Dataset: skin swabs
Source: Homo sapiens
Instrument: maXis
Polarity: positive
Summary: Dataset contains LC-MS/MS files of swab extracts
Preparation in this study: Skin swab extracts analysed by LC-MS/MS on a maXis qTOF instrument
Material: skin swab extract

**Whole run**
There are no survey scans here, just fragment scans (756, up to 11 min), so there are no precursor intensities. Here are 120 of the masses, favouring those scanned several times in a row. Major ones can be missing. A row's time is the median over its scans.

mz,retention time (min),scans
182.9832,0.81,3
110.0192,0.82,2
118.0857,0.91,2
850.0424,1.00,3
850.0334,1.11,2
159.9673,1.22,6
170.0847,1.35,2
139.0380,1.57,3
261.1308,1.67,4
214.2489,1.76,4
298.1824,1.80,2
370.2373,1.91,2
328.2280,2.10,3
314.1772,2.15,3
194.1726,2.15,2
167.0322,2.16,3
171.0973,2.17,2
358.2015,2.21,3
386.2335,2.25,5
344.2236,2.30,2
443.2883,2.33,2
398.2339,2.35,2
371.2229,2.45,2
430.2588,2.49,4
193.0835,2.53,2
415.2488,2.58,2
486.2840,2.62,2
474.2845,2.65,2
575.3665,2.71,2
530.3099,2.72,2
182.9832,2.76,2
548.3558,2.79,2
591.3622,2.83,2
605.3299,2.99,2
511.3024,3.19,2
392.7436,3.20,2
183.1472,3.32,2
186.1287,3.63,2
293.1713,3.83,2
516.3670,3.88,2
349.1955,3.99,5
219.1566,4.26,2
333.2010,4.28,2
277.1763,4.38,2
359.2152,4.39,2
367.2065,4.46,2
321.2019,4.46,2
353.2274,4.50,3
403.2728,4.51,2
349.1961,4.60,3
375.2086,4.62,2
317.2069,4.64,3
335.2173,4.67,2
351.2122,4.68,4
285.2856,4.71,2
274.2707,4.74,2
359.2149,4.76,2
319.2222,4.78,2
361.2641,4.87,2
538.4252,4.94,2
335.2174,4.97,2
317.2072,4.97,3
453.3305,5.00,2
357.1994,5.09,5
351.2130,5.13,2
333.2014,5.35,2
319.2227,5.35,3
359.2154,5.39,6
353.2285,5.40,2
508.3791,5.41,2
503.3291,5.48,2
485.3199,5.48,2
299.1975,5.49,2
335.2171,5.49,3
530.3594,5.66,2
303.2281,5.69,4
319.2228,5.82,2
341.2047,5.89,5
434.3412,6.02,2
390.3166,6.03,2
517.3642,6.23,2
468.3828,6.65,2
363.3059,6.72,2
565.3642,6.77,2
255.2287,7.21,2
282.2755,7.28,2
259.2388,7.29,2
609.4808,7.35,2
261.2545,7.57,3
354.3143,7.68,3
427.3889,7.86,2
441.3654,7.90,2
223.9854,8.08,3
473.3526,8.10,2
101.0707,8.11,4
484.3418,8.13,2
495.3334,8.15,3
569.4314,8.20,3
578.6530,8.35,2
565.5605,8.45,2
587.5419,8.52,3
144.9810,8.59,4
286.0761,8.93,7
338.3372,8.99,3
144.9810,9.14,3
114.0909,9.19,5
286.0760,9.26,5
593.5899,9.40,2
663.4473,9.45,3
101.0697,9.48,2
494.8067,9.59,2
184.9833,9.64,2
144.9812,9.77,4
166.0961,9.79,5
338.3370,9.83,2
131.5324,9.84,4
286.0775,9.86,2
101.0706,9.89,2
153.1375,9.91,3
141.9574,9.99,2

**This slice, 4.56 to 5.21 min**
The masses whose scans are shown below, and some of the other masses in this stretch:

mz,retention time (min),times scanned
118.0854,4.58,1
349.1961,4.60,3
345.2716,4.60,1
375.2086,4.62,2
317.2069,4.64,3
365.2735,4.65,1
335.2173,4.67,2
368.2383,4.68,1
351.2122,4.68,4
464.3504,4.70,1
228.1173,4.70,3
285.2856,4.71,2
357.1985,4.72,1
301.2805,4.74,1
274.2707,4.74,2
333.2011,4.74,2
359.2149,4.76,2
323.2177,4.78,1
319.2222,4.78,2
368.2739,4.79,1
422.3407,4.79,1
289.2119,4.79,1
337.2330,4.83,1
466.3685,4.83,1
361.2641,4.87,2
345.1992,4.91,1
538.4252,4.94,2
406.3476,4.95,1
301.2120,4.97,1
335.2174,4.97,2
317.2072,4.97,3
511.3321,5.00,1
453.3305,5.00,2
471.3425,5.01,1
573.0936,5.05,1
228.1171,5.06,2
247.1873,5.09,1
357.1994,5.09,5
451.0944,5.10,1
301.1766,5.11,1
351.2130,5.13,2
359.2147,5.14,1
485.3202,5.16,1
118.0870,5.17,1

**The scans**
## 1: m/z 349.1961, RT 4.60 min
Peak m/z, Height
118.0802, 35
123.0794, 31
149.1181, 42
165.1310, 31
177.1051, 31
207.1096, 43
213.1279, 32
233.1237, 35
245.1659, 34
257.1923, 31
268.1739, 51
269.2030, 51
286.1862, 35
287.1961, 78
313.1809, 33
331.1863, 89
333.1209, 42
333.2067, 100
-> Tentative composition C20H29O5+. A better scan would help confirm this.

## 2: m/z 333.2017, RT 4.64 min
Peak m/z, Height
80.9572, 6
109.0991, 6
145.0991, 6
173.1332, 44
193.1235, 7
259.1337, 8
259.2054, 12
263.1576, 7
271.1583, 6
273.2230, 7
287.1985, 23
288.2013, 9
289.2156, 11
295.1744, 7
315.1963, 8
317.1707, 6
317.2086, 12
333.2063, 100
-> Tentative composition C20H29O4+. A better scan would help confirm this.
Peak assignments: 145.0991 C11H13+; 173.1332 C13H17+; 193.1235 C12H17O2+; 259.1337 C16H19O3+ (C4H10O lost); 259.2054 C18H27O+ (C2H2O3 lost); 287.1985 C19H27O2+ (CH2O2 lost); 289.2156 C19H29O2+ (CO2 lost); 315.1963 C20H27O3+ (H2O lost); 317.1707 C19H25O4+ (CH4 lost); 333.2063 precursor

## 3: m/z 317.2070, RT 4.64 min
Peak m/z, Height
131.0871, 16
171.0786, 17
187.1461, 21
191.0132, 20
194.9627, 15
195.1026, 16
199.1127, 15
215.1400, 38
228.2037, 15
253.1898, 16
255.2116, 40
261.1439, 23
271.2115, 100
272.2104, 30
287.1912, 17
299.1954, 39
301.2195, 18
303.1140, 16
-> Composition C20H29O3+; not identified further. A better scan would help confirm this.

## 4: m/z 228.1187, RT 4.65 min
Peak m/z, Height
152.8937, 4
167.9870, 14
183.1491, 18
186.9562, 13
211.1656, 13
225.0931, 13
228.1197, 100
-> Composition C9H19NNaO4+; not identified further. This ion alone may not settle the call.

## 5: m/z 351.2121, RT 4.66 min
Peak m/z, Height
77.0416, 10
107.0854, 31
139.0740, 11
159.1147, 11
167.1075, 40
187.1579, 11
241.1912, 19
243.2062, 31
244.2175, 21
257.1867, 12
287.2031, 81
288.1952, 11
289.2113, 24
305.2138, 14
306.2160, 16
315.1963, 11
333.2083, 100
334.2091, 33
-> C20H31O5+; most likely C20H30O5 as [M+H]+. No structure assigned. A better scan would help confirm this.
Peak assignments: 107.0854 C8H11+; 139.0740 C8H11O2+; 159.1147 C12H15+; 167.1075 C10H15O2+; 257.1867 C18H25O+ (C2H6O4 lost); 287.2031 C19H27O2+ (CH2O2 + H2O lost); 305.2138 C19H29O3+ (CH2O2 lost); 315.1963 C20H27O3+ (2 H2O lost); 333.2083 C20H29O4+ (H2O lost)

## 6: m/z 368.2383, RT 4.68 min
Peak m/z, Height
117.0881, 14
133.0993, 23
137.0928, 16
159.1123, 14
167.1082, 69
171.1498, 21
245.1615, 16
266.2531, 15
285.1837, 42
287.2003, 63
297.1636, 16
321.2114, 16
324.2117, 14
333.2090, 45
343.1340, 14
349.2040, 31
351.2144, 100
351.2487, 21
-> Appears at about the same time as scan 5, and together they fit one molecule, C20H30O5, as [M+H]+ there and [M+NH4]+ here. So this ion is probably C20H34NO5+.
Peak assignments: 133.0993 C10H13+; 167.1082 C10H15O2+; 285.1837 C19H25O2+; 287.2003 C19H27O2+; 333.2090 C20H29O4+ (H2O + NH3 lost); 351.2144 C20H31O5+ (NH3 lost)

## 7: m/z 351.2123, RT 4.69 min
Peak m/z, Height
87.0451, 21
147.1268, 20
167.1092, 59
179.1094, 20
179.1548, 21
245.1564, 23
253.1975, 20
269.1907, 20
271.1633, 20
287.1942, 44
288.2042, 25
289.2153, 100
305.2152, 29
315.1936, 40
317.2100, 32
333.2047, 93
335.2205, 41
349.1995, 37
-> Tentative composition C20H31O5+. A better scan would help confirm this.

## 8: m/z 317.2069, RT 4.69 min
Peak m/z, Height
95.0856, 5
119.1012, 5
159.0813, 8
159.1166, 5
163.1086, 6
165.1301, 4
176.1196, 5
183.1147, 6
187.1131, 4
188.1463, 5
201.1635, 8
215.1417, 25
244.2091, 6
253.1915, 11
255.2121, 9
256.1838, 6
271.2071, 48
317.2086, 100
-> C20H29O3+; most likely C20H28O3 as [M+H]+. No structure assigned. A better scan would help confirm this.
Peak assignments: 95.0856 C7H11+; 159.0813 C11H11O+; 159.1166 C12H15+; 183.1147 C14H15+; 187.1131 C13H15O+; 201.1635 C15H21+; 215.1417 C15H19O+; 255.2121 C19H27+ (CH2O3 lost); 271.2071 C19H27O+ (CH2O2 lost); 317.2086 precursor

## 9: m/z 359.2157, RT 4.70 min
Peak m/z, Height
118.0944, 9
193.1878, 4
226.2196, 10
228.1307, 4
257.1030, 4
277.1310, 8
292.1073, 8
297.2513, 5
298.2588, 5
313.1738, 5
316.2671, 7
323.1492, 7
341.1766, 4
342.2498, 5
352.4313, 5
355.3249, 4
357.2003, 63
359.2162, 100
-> Tentative composition C20H32NaO4+. A better scan would help confirm this.

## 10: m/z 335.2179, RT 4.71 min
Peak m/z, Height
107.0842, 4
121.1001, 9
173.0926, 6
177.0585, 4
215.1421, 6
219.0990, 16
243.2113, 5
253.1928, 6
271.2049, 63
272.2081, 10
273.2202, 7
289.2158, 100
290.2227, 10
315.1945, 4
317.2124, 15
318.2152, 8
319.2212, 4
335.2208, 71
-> C20H31O4+; most likely C20H30O4 as [M+H]+. No structure assigned. A better scan would help confirm this.
Peak assignments: 121.1001 C9H13+; 215.1421 C15H19O+; 219.0990 C13H15O3+; 243.2113 C18H27+ (C2H4O4 lost); 253.1928 C19H25+; 271.2049 C19H27O+ (CH2O2 + H2O lost); 273.2202 C19H29O+ (CH2O3 lost); 289.2158 C19H29O2+ (CH2O2 lost); 317.2124 C20H29O3+ (H2O lost); 335.2208 precursor

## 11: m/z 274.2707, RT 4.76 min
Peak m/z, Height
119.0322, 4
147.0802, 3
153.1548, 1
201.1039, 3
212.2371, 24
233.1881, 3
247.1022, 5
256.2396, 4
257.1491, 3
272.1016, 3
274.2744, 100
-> Tentative composition C16H36NO2+. A better scan would help confirm this.
Peak assignments: 212.2371 C14H30N+ (C2H6O2 lost); 274.2744 precursor

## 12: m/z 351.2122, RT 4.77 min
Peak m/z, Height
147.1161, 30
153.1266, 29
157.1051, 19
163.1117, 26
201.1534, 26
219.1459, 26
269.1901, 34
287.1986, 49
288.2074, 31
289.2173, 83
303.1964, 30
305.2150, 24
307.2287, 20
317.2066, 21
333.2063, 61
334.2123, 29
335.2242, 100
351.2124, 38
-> Tentative composition C20H31O5+. A better scan would help confirm this.
Peak assignments: 147.1161 C11H15+; 153.1266 C10H17O+; 163.1117 C11H15O+; 269.1901 C19H25O+; 287.1986 C19H27O2+ (CH2O2 + H2O lost); 289.2173 C19H29O2+ (CH2O3 lost); 303.1964 C19H27O3+ (CH4O2 lost); 307.2287 C19H31O3+ (CO2 lost); 333.2063 C20H29O4+ (H2O lost); 351.2124 precursor

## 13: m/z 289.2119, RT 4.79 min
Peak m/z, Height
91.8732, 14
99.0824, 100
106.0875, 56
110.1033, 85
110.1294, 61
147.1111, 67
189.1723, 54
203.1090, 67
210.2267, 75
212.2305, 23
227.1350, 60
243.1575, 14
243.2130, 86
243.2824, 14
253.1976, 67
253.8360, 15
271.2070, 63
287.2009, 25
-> Fragments with one fitting formula: 147.1111 C6H15N2O2+, 106.0875 C4H12NO2+.

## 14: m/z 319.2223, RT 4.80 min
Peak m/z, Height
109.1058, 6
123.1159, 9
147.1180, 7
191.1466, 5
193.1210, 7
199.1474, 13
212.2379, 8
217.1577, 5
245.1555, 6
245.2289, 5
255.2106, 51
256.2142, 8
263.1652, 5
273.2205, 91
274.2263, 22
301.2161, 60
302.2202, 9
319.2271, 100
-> C20H31O3+; most likely C20H30O3 as [M+H]+. No structure assigned.
Peak assignments: 123.1159 C9H15+; 147.1180 C11H15+; 193.1210 C12H17O2+; 199.1474 C15H19+; 217.1577 C15H21O+; 245.1555 C16H21O2+ (C4H10O lost); 245.2289 C18H29+ (C2H2O3 lost); 255.2106 C19H27+ (CH2O2 + H2O lost); 263.1652 C16H23O3+ (C4H8 lost); 273.2205 C19H29O+ (CH2O2 lost); 301.2161 C20H29O2+ (H2O lost); 319.2271 precursor
Candidates, with the chance of each: Isosteviol, CC12CCC3C(CCC4C(C)(C(=O)O)CCCC34C)(CC1=O)C2 as [M+H]+, p=0.12; Steviol, C=C1CC23CCC4C(C)(C(=O)O)CCCC4(C)C2CCC1(O)C3 as [M+H]+, p=0.09; C=C1CCC2C(C)(C(=O)O)CCCC2(C)C1CCC(=CCO)CO as [M+H-H2O]+, p=0.07; CC(C)C1=CC2(O)CCC3C(C)(C)CCCC34C(=O)OC24CC1 as [M+H]+, p=0.05; not listed, p=0.67

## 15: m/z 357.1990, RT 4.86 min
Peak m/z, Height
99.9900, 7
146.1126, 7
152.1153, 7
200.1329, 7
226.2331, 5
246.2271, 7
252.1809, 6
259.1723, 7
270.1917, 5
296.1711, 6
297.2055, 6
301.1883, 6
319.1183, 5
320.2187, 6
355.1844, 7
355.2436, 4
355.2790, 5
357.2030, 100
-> Tentative composition C20H30NaO4+. This ion alone may not settle the call.

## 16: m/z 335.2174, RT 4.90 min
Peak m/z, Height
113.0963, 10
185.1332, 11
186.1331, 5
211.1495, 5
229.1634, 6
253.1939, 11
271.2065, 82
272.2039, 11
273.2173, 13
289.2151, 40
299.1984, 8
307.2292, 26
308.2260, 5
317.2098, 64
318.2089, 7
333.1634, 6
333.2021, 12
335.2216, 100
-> Tentative composition C20H31O4+.
Peak assignments: 113.0963 C7H13O+; 185.1332 C14H17+; 253.1939 C19H25+; 271.2065 C19H27O+ (CH2O2 + H2O lost); 289.2151 C19H29O2+ (CH2O2 lost); 299.1984 C20H27O2+ (2 H2O lost); 307.2292 C19H31O3+ (CO lost); 317.2098 C20H29O3+ (H2O lost); 335.2216 precursor

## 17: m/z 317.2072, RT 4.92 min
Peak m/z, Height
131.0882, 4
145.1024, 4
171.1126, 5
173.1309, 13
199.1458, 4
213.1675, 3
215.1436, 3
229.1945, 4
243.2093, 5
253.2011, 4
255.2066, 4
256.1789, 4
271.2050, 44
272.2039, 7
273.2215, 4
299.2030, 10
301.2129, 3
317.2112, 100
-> Tentative composition C20H29O3+. A better scan would help confirm this.
Peak assignments: 145.1024 C11H13+; 173.1309 C13H17+; 199.1458 C15H19+; 215.1436 C15H19O+; 229.1945 C17H25+ (C3H4O3 lost); 243.2093 C18H27+ (C2H2O3 lost); 271.2050 C19H27O+ (CH2O2 lost); 273.2215 C19H29O+ (CO2 lost); 299.2030 C20H27O2+ (H2O lost); 317.2112 precursor

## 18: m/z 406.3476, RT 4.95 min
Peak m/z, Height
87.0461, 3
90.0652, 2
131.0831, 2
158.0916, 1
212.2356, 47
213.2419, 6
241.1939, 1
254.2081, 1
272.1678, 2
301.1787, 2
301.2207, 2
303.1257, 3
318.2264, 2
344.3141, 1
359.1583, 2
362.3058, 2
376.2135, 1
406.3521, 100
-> C22H48NO5+; most likely C22H47NO5 as [M+H]+. No structure assigned. A better scan would help confirm this.
Peak assignments: 212.2356 C14H30N+; 406.3521 precursor
Candidates for C22H47NO5 [M+H]+, with the chance of each: CCCCCCCCCCCCNCCOCCOCCOCCOCCO (in silico), p=0.15; not listed, p=0.85

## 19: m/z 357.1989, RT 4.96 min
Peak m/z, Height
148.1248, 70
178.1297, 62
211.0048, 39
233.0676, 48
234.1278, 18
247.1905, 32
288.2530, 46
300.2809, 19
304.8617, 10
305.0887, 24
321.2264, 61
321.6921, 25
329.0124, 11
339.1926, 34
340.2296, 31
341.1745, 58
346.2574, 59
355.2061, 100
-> Tentative composition C20H30NaO4+. This ion alone may not settle the call.

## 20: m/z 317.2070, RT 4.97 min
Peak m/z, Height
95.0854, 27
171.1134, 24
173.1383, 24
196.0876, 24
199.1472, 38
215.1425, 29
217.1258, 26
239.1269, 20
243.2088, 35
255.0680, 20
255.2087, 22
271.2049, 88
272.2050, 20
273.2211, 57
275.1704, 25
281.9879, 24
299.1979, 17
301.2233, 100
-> Composition C20H29O3+; not identified further. A better scan would help confirm this.

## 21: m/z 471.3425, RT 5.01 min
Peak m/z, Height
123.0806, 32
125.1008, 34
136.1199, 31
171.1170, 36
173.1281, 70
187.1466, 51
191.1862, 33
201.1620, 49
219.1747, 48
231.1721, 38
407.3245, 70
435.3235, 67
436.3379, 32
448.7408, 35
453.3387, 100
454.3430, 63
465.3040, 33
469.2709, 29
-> Composition C30H47O4+; not identified further. A better scan would help confirm this. Some main peaks are unassigned, so the spectrum may be mixed.

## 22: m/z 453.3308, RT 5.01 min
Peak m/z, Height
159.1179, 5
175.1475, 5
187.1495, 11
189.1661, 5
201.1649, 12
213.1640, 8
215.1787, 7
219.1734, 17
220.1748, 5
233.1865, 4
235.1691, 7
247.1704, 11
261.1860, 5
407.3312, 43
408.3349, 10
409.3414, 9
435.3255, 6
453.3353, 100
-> Composition C30H45O3+; not identified further. A better scan would help confirm this.
Peak assignments: 159.1179 C12H15+; 175.1475 C13H19+; 187.1495 C14H19+; 201.1649 C15H21+; 213.1640 C16H21+; 215.1787 C16H23+; 219.1734 C15H23O+; 235.1691 C15H23O2+; 247.1704 C16H23O2+; 261.1860 C17H25O2+; 407.3312 C29H43O+ (CH2O2 lost); 409.3414 C29H45O+ (CO2 lost); 435.3255 C30H43O2+ (H2O lost); 453.3353 precursor

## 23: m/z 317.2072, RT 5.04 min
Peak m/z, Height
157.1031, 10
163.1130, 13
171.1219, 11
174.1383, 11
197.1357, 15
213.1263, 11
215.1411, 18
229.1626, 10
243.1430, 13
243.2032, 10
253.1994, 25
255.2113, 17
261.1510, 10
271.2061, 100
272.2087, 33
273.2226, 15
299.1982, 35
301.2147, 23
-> C20H29O3+; most likely C20H28O3 as [M+H]+. No structure assigned. A better scan would help confirm this.
Peak assignments: 163.1130 C11H15O+; 213.1263 C15H17O+; 215.1411 C15H19O+; 255.2113 C19H27+ (CH2O3 lost); 261.1510 C16H21O3+ (C4H8 lost); 271.2061 C19H27O+ (CH2O2 lost); 273.2226 C19H29O+ (CO2 lost); 299.1982 C20H27O2+ (H2O lost)
Candidates for C20H28O3 [M+H]+, with the chance of each: 7-oxo-13-epi-pimara-8,15-dien-18-oic acid, C=CC1(C)CCC2=C(C1)C(=O)CC1C(C)(C(=O)O)CCCC21C, p=0.26; Gibberellin A12 aldehyde, C=C1CC23CC1CCC2C1(C)CCCC(C)(C(=O)O)C1C3C=O, p=0.18; not listed, p=0.56

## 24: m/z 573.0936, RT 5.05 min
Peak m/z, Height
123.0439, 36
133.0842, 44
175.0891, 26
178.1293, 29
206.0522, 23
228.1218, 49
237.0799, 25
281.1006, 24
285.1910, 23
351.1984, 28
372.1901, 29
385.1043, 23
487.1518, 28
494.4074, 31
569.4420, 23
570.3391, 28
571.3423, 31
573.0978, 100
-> Tentative composition C28H22NaO12+. This ion alone may not settle the call. Some main peaks are unassigned, so the spectrum may be mixed.

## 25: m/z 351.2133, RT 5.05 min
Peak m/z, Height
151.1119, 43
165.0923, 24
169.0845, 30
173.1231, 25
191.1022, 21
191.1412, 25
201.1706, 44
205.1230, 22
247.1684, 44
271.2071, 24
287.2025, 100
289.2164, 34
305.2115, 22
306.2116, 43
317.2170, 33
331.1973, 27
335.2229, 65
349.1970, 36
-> Tentative composition C20H31O5+.
Peak assignments: 151.1119 C10H15O+; 165.0923 C10H13O2+; 169.0845 C9H13O3+; 191.1412 C13H19O+; 205.1230 C13H17O2+; 247.1684 C16H23O2+; 271.2071 C19H27O+ (CH4O4 lost); 287.2025 C19H27O2+ (CH2O2 + H2O lost); 289.2164 C19H29O2+ (CH2O3 lost); 305.2115 C19H29O3+ (CH2O2 lost)

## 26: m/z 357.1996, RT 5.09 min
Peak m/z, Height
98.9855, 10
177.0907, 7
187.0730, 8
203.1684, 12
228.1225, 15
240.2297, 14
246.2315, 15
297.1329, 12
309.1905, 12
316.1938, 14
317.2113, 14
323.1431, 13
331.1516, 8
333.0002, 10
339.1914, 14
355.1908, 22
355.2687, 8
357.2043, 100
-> Tentative composition C20H30NaO4+. A better scan would help confirm this.

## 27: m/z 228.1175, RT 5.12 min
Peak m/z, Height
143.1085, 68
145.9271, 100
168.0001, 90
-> Tentative composition C9H19NNaO4+. This ion alone may not settle the call.

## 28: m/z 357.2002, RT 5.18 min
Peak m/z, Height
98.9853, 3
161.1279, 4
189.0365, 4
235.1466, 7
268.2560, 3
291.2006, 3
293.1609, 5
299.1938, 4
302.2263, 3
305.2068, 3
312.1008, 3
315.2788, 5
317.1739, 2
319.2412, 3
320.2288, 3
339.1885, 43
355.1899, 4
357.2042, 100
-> Tentative composition C20H30NaO4+. A better scan would help confirm this.

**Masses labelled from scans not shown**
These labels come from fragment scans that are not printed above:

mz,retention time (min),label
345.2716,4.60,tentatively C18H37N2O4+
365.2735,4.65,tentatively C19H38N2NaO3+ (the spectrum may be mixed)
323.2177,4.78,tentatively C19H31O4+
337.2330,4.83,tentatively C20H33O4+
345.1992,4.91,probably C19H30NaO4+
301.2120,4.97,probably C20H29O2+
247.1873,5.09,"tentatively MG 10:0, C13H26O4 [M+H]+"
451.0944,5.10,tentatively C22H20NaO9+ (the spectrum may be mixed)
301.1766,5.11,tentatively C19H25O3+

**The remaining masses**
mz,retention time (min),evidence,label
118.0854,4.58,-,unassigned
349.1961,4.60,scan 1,tentatively C20H29O5+
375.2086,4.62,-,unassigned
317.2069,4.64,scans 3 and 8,probably C20H28O3 [M+H]+
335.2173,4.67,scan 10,probably C20H30O4 [M+H]+
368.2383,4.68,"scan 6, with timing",probably [M+NH4]+ of the molecule that gives 351.2122 (C20H30O5)
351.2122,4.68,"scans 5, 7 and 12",probably C20H30O5 [M+H]+
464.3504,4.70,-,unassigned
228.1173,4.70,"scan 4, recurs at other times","probably C9H19NNaO4+ (perhaps background, or a peak's tail)"
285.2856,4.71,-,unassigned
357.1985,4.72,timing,probably [M+Na]+ of the molecule that gives 335.2173 (C20H30O4)
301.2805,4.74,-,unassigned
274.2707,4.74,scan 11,tentatively C16H36NO2+
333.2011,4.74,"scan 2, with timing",probably [M+H-H2O]+ of the molecule that gives 351.2122 (C20H30O5)
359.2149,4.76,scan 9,tentatively C20H32NaO4+
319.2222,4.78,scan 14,probably C20H30O3 [M+H]+
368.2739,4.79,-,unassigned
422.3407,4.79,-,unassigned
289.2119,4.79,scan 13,unassigned
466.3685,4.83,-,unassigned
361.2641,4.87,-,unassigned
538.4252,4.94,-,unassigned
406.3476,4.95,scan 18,probably C22H47NO5 [M+H]+
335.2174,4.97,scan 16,tentatively C20H31O4+
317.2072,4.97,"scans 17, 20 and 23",probably C20H28O3 [M+H]+
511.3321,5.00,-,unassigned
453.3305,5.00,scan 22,probably C30H45O3+
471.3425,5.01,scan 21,probably C30H47O4+ (the spectrum may be mixed)
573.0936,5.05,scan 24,tentatively C28H22NaO12+ (the spectrum may be mixed)
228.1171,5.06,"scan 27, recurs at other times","tentatively C9H19NNaO4+ (perhaps background, or a peak's tail)"
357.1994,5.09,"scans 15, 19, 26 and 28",tentatively C20H30NaO4+
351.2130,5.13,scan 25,tentatively C20H31O5+
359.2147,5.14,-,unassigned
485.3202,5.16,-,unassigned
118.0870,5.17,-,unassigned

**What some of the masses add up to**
- At 4.67 min, 2 masses probably come from one molecule, C20H30O4: 335.2173 [M+H]+ and 357.1985 [M+Na]+.
- At 4.68 min, 3 masses probably come from one molecule, C20H30O5: 351.2122 [M+H]+, 368.2383 [M+NH4]+ and 333.2011 [M+H-H2O]+.